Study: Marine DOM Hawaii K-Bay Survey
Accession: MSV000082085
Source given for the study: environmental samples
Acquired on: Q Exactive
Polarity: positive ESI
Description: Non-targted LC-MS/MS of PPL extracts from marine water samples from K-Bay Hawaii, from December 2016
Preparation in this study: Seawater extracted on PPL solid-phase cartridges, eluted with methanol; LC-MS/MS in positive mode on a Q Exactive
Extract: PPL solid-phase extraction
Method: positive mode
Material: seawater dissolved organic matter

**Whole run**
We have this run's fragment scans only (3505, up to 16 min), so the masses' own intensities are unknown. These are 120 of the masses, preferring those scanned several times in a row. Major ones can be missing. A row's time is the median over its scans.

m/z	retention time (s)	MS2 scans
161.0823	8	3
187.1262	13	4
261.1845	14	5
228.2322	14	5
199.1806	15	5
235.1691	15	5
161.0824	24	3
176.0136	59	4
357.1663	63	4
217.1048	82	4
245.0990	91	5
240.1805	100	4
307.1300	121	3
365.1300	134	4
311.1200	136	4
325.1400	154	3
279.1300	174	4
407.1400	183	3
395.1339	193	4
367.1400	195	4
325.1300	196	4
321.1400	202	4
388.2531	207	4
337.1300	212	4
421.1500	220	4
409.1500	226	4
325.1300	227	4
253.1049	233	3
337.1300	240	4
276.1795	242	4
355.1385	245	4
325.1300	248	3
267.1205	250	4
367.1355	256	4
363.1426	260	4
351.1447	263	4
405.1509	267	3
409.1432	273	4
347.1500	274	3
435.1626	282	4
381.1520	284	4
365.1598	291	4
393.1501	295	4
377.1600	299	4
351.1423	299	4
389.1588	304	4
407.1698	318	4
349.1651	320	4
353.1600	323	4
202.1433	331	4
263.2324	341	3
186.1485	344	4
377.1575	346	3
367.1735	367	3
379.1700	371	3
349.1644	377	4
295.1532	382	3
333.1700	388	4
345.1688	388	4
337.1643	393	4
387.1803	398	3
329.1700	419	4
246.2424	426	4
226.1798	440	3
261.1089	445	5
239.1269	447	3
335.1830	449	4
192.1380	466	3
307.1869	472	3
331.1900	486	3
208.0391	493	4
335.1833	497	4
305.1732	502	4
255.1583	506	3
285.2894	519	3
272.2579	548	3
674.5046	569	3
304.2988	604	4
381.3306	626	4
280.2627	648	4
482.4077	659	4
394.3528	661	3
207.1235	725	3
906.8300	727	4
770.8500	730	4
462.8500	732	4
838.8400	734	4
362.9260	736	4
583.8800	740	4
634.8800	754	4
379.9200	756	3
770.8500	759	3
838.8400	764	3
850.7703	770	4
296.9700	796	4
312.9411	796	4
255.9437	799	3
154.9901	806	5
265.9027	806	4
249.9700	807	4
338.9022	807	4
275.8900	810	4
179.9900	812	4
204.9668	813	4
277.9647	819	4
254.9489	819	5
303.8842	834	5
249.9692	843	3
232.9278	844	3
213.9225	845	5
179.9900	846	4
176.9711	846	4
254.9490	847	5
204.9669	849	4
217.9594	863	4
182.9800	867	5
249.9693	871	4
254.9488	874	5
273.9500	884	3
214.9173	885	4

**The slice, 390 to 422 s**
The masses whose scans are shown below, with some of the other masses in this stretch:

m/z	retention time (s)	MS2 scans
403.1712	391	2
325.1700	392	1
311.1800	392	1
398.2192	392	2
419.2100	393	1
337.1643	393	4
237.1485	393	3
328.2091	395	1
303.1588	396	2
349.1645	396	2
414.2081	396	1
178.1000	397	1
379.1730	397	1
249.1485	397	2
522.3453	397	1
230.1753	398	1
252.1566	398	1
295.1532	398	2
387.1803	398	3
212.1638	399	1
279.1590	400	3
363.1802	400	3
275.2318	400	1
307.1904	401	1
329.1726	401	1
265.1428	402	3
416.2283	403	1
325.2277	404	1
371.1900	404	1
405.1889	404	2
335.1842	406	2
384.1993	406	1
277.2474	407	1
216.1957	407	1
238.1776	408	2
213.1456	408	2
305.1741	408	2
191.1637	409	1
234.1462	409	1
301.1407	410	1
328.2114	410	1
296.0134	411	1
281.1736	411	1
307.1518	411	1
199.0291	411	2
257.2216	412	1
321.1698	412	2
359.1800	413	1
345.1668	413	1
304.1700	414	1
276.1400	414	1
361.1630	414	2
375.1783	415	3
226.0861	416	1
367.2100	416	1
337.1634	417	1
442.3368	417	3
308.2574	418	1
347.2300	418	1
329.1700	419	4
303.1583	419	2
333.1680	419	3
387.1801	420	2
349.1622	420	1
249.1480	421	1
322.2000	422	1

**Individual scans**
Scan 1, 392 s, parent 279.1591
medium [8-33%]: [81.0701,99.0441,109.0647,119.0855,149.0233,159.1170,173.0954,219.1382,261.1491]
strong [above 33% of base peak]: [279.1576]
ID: The ion is C16H23O4+. (p = 1.00).
Peak assignments: m/z 81.0701 C6H9+ (C10H14O4 lost) | m/z 99.0441 C5H7O2+ (C11H16O2 lost) | m/z 109.0647 C7H9O+ (C9H14O3 lost) | m/z 119.0855 C9H11+ (C7H12O4 lost) | m/z 149.0233 C8H5O3+ (C8H18O lost) | m/z 159.1170 C12H15+ (C4H8O4 lost) | m/z 173.0954 C12H13O+ (C4H10O3 lost) | m/z 219.1382 C14H19O2+ (C2H4O2 lost) | m/z 261.1491 C16H21O3+ (H2O lost) | m/z 279.1576 C16H23O4+ precursor

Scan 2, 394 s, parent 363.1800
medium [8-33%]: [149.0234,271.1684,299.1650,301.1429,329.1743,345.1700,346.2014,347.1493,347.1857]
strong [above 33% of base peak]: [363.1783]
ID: The ion is C20H27O6+. (p = 1.00).
Peak assignments: m/z 149.0234 C8H5O3+ | m/z 271.1684 C18H23O2+ (C2H4O4 lost) | m/z 299.1650 C19H23O3+ (CH2O2 + H2O lost) | m/z 301.1429 C18H21O4+ (C2H6O2 lost) | m/z 345.1700 C20H25O5+ (H2O lost) | m/z 347.1493 C19H23O6+ (CH4 lost) | m/z 363.1783 C20H27O6+ precursor

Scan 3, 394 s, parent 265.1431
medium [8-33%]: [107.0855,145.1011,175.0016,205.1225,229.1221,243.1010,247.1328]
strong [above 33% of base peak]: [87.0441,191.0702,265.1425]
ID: The ion is C15H21O4+. (p = 1.00).
Peak assignments: m/z 87.0441 C4H7O2+ (C11H14O2 lost) | m/z 107.0855 C8H11+ (C7H10O4 lost) | m/z 145.1011 C11H13+ (C4H8O4 lost) | m/z 191.0702 C11H11O3+ (C4H10O lost) | m/z 205.1225 C13H17O2+ (C2H4O2 lost) | m/z 229.1221 C15H17O2+ (2 H2O lost) | m/z 247.1328 C15H19O3+ (H2O lost) | m/z 265.1425 C15H21O4+ precursor

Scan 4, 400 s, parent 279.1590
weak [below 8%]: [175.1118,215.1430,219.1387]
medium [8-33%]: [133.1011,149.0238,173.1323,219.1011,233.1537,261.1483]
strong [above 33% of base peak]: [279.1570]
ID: The ion is C16H23O4+. (p = 1.00).
Peak assignments: m/z 133.1011 C10H13+ (C6H10O4 lost) | m/z 149.0238 C8H5O3+ (C8H18O lost) | m/z 173.1323 C13H17+ (C3H6O4 lost) | m/z 175.1118 C12H15O+ (C4H8O3 lost) | m/z 215.1430 C15H19O+ (CH2O2 + H2O lost) | m/z 219.1011 C13H15O3+ (C3H8O lost) | m/z 219.1387 C14H19O2+ (C2H4O2 lost) | m/z 233.1537 C15H21O2+ (CH2O2 lost) | m/z 261.1483 C16H21O3+ (H2O lost) | m/z 279.1570 C16H23O4+ precursor

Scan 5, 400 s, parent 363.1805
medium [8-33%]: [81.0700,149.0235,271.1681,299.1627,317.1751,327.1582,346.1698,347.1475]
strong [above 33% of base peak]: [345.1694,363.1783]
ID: The ion is C20H27O6+. (p = 1.00).
Peak assignments: m/z 81.0700 C6H9+ | m/z 149.0235 C8H5O3+ | m/z 271.1681 C18H23O2+ (C2H4O4 lost) | m/z 299.1627 C19H23O3+ (CH2O2 + H2O lost) | m/z 317.1751 C19H25O4+ (CH2O2 lost) | m/z 327.1582 C20H23O4+ (2 H2O lost) | m/z 345.1694 C20H25O5+ (H2O lost) | m/z 347.1475 C19H23O6+ (CH4 lost) | m/z 363.1783 C20H27O6+ precursor

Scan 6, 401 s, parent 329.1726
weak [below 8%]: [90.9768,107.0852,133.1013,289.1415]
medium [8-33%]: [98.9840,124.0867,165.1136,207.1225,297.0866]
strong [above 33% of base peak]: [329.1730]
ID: Ion formula probably C18H26NaO4+. This scan alone may not settle the call. (p = 0.63).
Peak assignments: m/z 107.0852 C8H11+ | m/z 133.1013 C10H13+ (C8H13NaO4 lost) | m/z 329.1730 C18H26NaO4+ precursor

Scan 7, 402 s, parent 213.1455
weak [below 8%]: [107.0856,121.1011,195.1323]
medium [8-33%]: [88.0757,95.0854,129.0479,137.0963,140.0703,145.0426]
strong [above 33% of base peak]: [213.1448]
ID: The ion is C10H22NaO3+. This ion alone may not settle the call.

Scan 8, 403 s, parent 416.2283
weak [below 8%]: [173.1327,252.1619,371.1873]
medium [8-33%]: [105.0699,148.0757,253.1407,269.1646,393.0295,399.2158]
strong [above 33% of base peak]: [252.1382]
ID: Ion formula probably C20H34NO8+. The call may need more than this one scan. (p = 0.58).
Peak assignments: m/z 105.0699 C8H9+ | m/z 173.1327 C13H17+ | m/z 252.1382 C17H18NO+

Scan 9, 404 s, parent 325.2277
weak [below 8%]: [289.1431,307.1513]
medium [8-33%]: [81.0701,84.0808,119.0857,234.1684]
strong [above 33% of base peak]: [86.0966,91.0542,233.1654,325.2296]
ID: Likely Denatonium, CC[N+](CC)(CC(=O)Nc1c(C)cccc1C)Cc1ccccc1 (C21H29N2O, [M]+). (p = 0.79).
Candidates for C21H29N2O [M]+, with the chance of each: Denatonium, CC[N+](CC)(CC(=O)Nc1c(C)cccc1C)Cc1ccccc1: 79% | other: 21%
Peak assignments: m/z 81.0701 C6H9+ | m/z 84.0808 C5H10N+ | m/z 86.0966 C5H12N+ | m/z 91.0542 C7H7+ benzyl/tropylium | m/z 119.0857 C9H11+ | m/z 233.1654 C14H21N2O+ (C7H8 lost) | m/z 325.2296 C21H29N2O+ precursor

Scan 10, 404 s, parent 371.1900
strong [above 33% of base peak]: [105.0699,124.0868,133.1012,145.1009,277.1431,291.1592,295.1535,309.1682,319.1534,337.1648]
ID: Small ions: 145.1009 C11H13+, 133.1012 C10H13+, 105.0699 C8H9+. Formula: undetermined. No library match.

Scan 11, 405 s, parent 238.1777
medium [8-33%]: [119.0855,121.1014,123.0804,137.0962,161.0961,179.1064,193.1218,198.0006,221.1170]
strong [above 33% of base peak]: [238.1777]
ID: Ion formula probably C12H25NNaO2+.

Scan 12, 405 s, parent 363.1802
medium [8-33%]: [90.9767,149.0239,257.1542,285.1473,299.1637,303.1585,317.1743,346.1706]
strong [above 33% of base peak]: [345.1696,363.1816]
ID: Likely formula C20H26O6 ([M+H]+, ion C20H27O6+). (p = 0.84).
Peak assignments: m/z 149.0239 C8H5O3+ | m/z 257.1542 C17H21O2+ (C3H6O4 lost) | m/z 285.1473 C18H21O3+ (C2H6O3 lost) | m/z 299.1637 C19H23O3+ (CH2O2 + H2O lost) | m/z 303.1585 C18H23O4+ (C2H4O2 lost) | m/z 317.1743 C19H25O4+ (CH2O2 lost) | m/z 345.1696 C20H25O5+ (H2O lost) | m/z 363.1816 C20H27O6+ precursor

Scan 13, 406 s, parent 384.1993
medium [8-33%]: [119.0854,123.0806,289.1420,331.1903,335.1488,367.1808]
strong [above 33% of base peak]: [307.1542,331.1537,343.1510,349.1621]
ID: Ion formula probably C19H30NO7+. (p = 0.58).
Peak assignments: m/z 119.0854 C9H11+ | m/z 123.0806 C8H11O+ | m/z 289.1420 C17H21O4+ | m/z 307.1542 C17H23O5+ (C2H7NO2 lost) | m/z 331.1537 C19H23O5+ (2 H2O + NH3 lost) | m/z 335.1488 C18H23O6+

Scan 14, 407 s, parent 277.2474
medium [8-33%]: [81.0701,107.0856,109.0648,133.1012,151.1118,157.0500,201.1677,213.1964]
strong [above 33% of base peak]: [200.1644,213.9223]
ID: Formula: undetermined. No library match.

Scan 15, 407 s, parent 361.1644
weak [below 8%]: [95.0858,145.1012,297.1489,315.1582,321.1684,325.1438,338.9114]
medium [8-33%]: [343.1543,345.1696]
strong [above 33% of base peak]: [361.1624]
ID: Likely Triptolide, CC(C)C12OC1C1OC13C1(C)CCC4=C(COC4=O)C1CC1OC13C2O (C20H24O6, [M+H]+). (p = 0.75).
Candidates for C20H24O6 [M+H]+, with the chance of each: Triptolide, CC(C)C12OC1C1OC13C1(C)CCC4=C(COC4=O)C1CC1OC13C2O: 75% | CC1C(=O)C23CC1CCC2C12COC(=O)C1C(C)(C)C(=O)CC2OC3=O: 4% | other: 21%
Peak assignments: m/z 95.0858 C7H11+ | m/z 145.1012 C11H13+ | m/z 297.1489 C19H21O3+ (CH2O2 + H2O lost) | m/z 315.1582 C19H23O4+ (CH2O2 lost) | m/z 325.1438 C20H21O4+ (2 H2O lost) | m/z 343.1543 C20H23O5+ (H2O lost) | m/z 361.1624 C20H25O6+ precursor

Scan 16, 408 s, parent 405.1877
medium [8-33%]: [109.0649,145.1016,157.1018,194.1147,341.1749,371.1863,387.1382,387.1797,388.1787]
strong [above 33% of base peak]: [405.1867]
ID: Neutral losses: H2O to 387.1797. Candidate ion formulas, none certain: C22H29O7+ 0.58. The first would be C22H28O7 as [M+H]+. Assuming C22H29O7+: assigned ions: 387.1797 C22H27O6+, 341.1749 C21H25O4+, 157.1018 C12H13+, 145.1016 C11H13+, 109.0649 C7H9O+. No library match.

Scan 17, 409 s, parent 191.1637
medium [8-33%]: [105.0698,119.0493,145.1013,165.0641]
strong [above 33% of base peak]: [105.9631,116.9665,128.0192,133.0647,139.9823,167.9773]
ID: Ion formula probably C10H23O3+. This scan alone may not settle the call. Much of the strong signal is not assigned to this ion.

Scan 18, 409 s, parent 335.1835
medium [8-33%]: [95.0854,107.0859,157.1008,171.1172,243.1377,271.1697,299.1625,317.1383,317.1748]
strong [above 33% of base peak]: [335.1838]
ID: Ion formula probably C19H27O5+. (p = 0.60).
Peak assignments: m/z 95.0854 C7H11+ | m/z 107.0859 C8H11+ | m/z 157.1008 C12H13+ (C7H14O5 lost) | m/z 171.1172 C13H15+ (C6H12O5 lost) | m/z 243.1377 C16H19O2+ (C3H8O3 lost) | m/z 271.1697 C18H23O2+ (CH2O2 + H2O lost) | m/z 299.1625 C19H23O3+ (2 H2O lost) | m/z 317.1748 C19H25O4+ (H2O lost) | m/z 335.1838 C19H27O5+ precursor

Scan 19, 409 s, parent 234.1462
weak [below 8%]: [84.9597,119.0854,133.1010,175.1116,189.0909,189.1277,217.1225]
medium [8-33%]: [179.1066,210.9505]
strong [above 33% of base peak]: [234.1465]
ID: The ion is C12H21NNaO2+. This ion alone may not settle the call. (p = 0.93).
Peak assignments: m/z 119.0854 C9H11+ | m/z 133.1010 C10H13+ | m/z 175.1116 C12H15O+ | m/z 179.1066 C11H15O2+ | m/z 234.1465 C12H21NNaO2+ precursor

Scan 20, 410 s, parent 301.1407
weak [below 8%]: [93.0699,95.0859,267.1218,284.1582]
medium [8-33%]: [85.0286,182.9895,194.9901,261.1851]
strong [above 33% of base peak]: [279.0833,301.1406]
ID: Ion formula probably C16H22NaO4+. This ion alone may not settle the call. Much of the strong signal is not assigned to this ion.

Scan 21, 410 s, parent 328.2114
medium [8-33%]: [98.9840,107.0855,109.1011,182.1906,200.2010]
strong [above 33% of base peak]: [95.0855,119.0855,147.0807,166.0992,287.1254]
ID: Ion formula probably C17H30NO5+. (p = 0.87).
Peak assignments: m/z 95.0855 C7H11+ | m/z 107.0855 C8H11+ | m/z 109.1011 C8H13+ | m/z 119.0855 C9H11+ | m/z 147.0807 C10H11O+ | m/z 166.0992 C10H14O2+• | m/z 182.1906 C12H24N+ (C5H6O5 lost) | m/z 200.2010 C12H26NO+ (C5H4O4 lost)

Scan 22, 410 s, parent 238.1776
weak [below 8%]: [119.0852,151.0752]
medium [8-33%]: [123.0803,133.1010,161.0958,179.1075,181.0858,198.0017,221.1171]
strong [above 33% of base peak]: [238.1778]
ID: Ion formula probably C12H25NNaO2+.

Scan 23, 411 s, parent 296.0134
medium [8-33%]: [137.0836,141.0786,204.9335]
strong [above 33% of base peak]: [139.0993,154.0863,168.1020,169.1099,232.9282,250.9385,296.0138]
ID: Formula: undetermined. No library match.

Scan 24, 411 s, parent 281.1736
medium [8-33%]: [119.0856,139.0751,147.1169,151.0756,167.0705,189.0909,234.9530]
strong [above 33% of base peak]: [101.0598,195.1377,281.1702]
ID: Candidate ion formulas, none certain: C16H25O4+ 0.86. The first would be C16H24O4 as [M+H]+. Assuming C16H25O4+: fragment formulas: 195.1377 C12H19O2+, 167.0705 C9H11O3+, 151.0756 C9H11O2+, 147.1169 C11H15+, 139.0751 C8H11O2+, 119.0856 C9H11+, 101.0598 C5H9O2+. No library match.

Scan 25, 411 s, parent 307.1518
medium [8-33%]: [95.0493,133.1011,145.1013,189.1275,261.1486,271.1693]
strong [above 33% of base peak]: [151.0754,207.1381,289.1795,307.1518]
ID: Likely formula C17H22O5 ([M+H]+, ion C17H23O5+). (p = 0.74).
Candidates for C17H22O5 [M+H]+, with the chance of each: Tenulin, CC1CC2OC(=O)C3(C)C2C(OC3(C)O)C2(C)C(=O)C=CC12: 9% | Arnicolide A, CC(=O)OC1C2C(CC(C)C3C=CC(=O)C31C)OC(=O)C2C: 4% | other: 87%
Peak assignments: m/z 95.0493 C6H7O+ | m/z 133.1011 C10H13+ (C7H10O5 lost) | m/z 145.1013 C11H13+ (C6H10O5 lost) | m/z 151.0754 C9H11O2+ (C8H12O3 lost) | m/z 189.1275 C13H17O+ (C4H6O4 lost) | m/z 207.1381 C13H19O2+ (C4H4O3 lost) | m/z 261.1486 C16H21O3+ (CH2O2 lost) | m/z 307.1518 C17H23O5+ precursor

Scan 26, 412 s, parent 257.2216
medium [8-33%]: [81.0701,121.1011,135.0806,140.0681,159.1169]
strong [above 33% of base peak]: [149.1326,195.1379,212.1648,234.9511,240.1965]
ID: Ion formula probably C14H29N2O2+. This scan alone may not settle the call. (p = 0.88).
Candidates, with the chance of each: tetradecanediamide, NC(=O)CCCCCCCCCCCCC(N)=O as [M+H]+: 36% | 13-cyanotridecanoic acid, N#CCCCCCCCCCCCCC(=O)O as [M+NH4]+: 6% | other: 58%
Peak assignments: m/z 81.0701 C6H9+ (C8H20N2O2 lost) | m/z 121.1011 C9H13+ | m/z 135.0806 C9H11O+ | m/z 149.1326 C11H17+ | m/z 212.1648 C12H22NO2+ (C2H7N lost) | m/z 240.1965 C14H26NO2+ (NH3 lost)

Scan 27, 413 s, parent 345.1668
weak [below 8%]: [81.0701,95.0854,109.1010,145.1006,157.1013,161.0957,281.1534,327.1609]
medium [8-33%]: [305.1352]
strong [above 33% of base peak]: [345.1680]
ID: Ion formula probably C18H26NaO5+. (p = 0.89).
Peak assignments: m/z 81.0701 C6H9+ | m/z 95.0854 C7H11+ | m/z 109.1010 C8H13+ | m/z 145.1006 C11H13+ | m/z 157.1013 C12H13+ (C6H13NaO5 lost) | m/z 161.0957 C11H13O+ (C7H13NaO4 lost) | m/z 305.1352 C15H22NaO5+ (C3H4 lost) | m/z 345.1680 C18H26NaO5+ precursor

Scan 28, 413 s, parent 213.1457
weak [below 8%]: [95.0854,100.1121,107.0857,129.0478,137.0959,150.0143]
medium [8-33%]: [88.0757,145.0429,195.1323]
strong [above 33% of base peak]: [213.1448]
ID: Ion formula probably C10H22NaO3+. This ion alone may not settle the call.

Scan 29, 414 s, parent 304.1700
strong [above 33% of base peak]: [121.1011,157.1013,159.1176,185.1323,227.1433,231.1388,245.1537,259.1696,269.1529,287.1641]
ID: Small ions: 159.1176 C12H15+, 157.1013 C12H13+, 121.1011 C9H13+. Formula: undetermined. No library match.

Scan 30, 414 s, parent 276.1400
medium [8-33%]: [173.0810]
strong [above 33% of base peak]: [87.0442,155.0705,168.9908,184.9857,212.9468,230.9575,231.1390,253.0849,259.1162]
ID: Formula: undetermined. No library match.

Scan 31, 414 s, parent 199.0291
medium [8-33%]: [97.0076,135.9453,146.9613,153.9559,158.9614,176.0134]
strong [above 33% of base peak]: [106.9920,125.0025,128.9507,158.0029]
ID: Likely inorganic or metal-containing ion. This scan alone may not settle the call. (p = 0.77)

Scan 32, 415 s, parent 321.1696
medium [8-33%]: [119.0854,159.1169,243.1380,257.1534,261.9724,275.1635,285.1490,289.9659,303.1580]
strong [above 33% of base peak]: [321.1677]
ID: Likely formula C18H24O5 ([M+H]+, ion C18H25O5+). (p = 0.84).
Peak assignments: m/z 119.0854 C9H11+ | m/z 159.1169 C12H15+ (C6H10O5 lost) | m/z 243.1380 C16H19O2+ (C2H6O3 lost) | m/z 257.1534 C17H21O2+ (CH2O2 + H2O lost) | m/z 275.1635 C17H23O3+ (CH2O2 lost) | m/z 285.1490 C18H21O3+ (2 H2O lost) | m/z 303.1580 C18H23O4+ (H2O lost) | m/z 321.1677 C18H25O5+ precursor

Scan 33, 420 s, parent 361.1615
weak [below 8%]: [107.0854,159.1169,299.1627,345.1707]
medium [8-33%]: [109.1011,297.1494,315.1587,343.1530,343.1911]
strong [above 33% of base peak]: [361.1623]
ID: Ion formula probably C18H26NaO6+. (p = 0.84).
Peak assignments: m/z 107.0854 C8H11+ | m/z 109.1011 C8H13+ | m/z 159.1169 C12H15+ | m/z 299.1627 C17H24NaO3+ (CH2O3 lost) | m/z 315.1587 C17H24NaO4+ (CH2O2 lost) | m/z 343.1530 C18H24NaO5+ (H2O lost) | m/z 361.1623 C18H26NaO6+ precursor

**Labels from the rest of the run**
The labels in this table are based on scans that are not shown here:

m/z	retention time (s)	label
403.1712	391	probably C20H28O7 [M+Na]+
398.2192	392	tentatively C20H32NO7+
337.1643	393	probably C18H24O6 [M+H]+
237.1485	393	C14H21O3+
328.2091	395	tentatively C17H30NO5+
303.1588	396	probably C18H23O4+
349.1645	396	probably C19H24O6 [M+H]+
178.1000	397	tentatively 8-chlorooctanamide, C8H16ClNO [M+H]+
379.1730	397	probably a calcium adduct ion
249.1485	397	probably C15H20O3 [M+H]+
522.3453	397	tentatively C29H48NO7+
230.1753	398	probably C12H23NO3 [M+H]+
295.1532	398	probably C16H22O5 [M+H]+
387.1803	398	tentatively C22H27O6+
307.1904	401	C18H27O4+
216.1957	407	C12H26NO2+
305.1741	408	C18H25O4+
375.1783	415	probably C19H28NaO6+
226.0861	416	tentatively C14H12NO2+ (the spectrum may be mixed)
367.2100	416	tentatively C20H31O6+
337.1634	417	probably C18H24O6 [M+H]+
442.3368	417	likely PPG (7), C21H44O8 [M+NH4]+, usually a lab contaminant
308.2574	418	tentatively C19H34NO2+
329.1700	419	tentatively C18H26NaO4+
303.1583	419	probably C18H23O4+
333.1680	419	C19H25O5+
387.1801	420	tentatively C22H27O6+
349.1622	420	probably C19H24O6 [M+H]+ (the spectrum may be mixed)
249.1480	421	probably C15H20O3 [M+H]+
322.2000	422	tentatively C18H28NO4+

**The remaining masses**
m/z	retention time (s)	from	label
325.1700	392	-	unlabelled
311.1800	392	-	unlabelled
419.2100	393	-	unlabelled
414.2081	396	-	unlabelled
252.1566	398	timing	probably [M+Na]+ of the molecule that gives 230.1753 (C12H23NO3)
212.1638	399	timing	probably [M+H-H2O]+ of the molecule that gives 230.1753 (C12H23NO3)
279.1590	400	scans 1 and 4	C16H23O4+
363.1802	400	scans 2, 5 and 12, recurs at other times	probably C20H26O6 [M+H]+ (perhaps background, or a peak's tail)
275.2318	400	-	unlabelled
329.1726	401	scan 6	tentatively C18H26NaO4+
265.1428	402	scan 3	C15H21O4+
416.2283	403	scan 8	tentatively C20H34NO8+
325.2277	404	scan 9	likely Denatonium, C21H29N2O [M]+, usually a lab contaminant
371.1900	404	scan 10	unlabelled
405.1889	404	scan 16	unlabelled
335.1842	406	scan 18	tentatively C19H27O5+
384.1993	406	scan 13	tentatively C19H30NO7+
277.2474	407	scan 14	unlabelled
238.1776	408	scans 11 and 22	tentatively C12H25NNaO2+
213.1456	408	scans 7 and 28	probably C10H22NaO3+
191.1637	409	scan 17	tentatively C10H23O3+ (the spectrum may be mixed)
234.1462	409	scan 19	probably C12H21NNaO2+
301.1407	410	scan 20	tentatively C16H22NaO4+ (the spectrum may be mixed)
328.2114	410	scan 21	tentatively C17H30NO5+
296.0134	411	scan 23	unlabelled
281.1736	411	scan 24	unlabelled
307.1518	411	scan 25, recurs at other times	probably C17H22O5 [M+H]+ (perhaps background, or a peak's tail)
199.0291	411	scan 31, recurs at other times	probably an inorganic or metal-containing ion (perhaps background, or a peak's tail)
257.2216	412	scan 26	tentatively C14H29N2O2+
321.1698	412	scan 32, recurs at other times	probably C18H24O5 [M+H]+ (perhaps background, or a peak's tail)
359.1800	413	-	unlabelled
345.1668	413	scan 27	tentatively C18H26NaO5+
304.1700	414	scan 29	unlabelled
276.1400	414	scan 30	unlabelled
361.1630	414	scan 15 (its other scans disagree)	likely Triptolide, C20H24O6 [M+H]+
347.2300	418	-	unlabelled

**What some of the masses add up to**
- At 398 s, 3 masses probably come from one molecule, C12H23NO3: 230.1753 [M+H]+, 252.1566 [M+Na]+ and 212.1638 [M+H-H2O]+.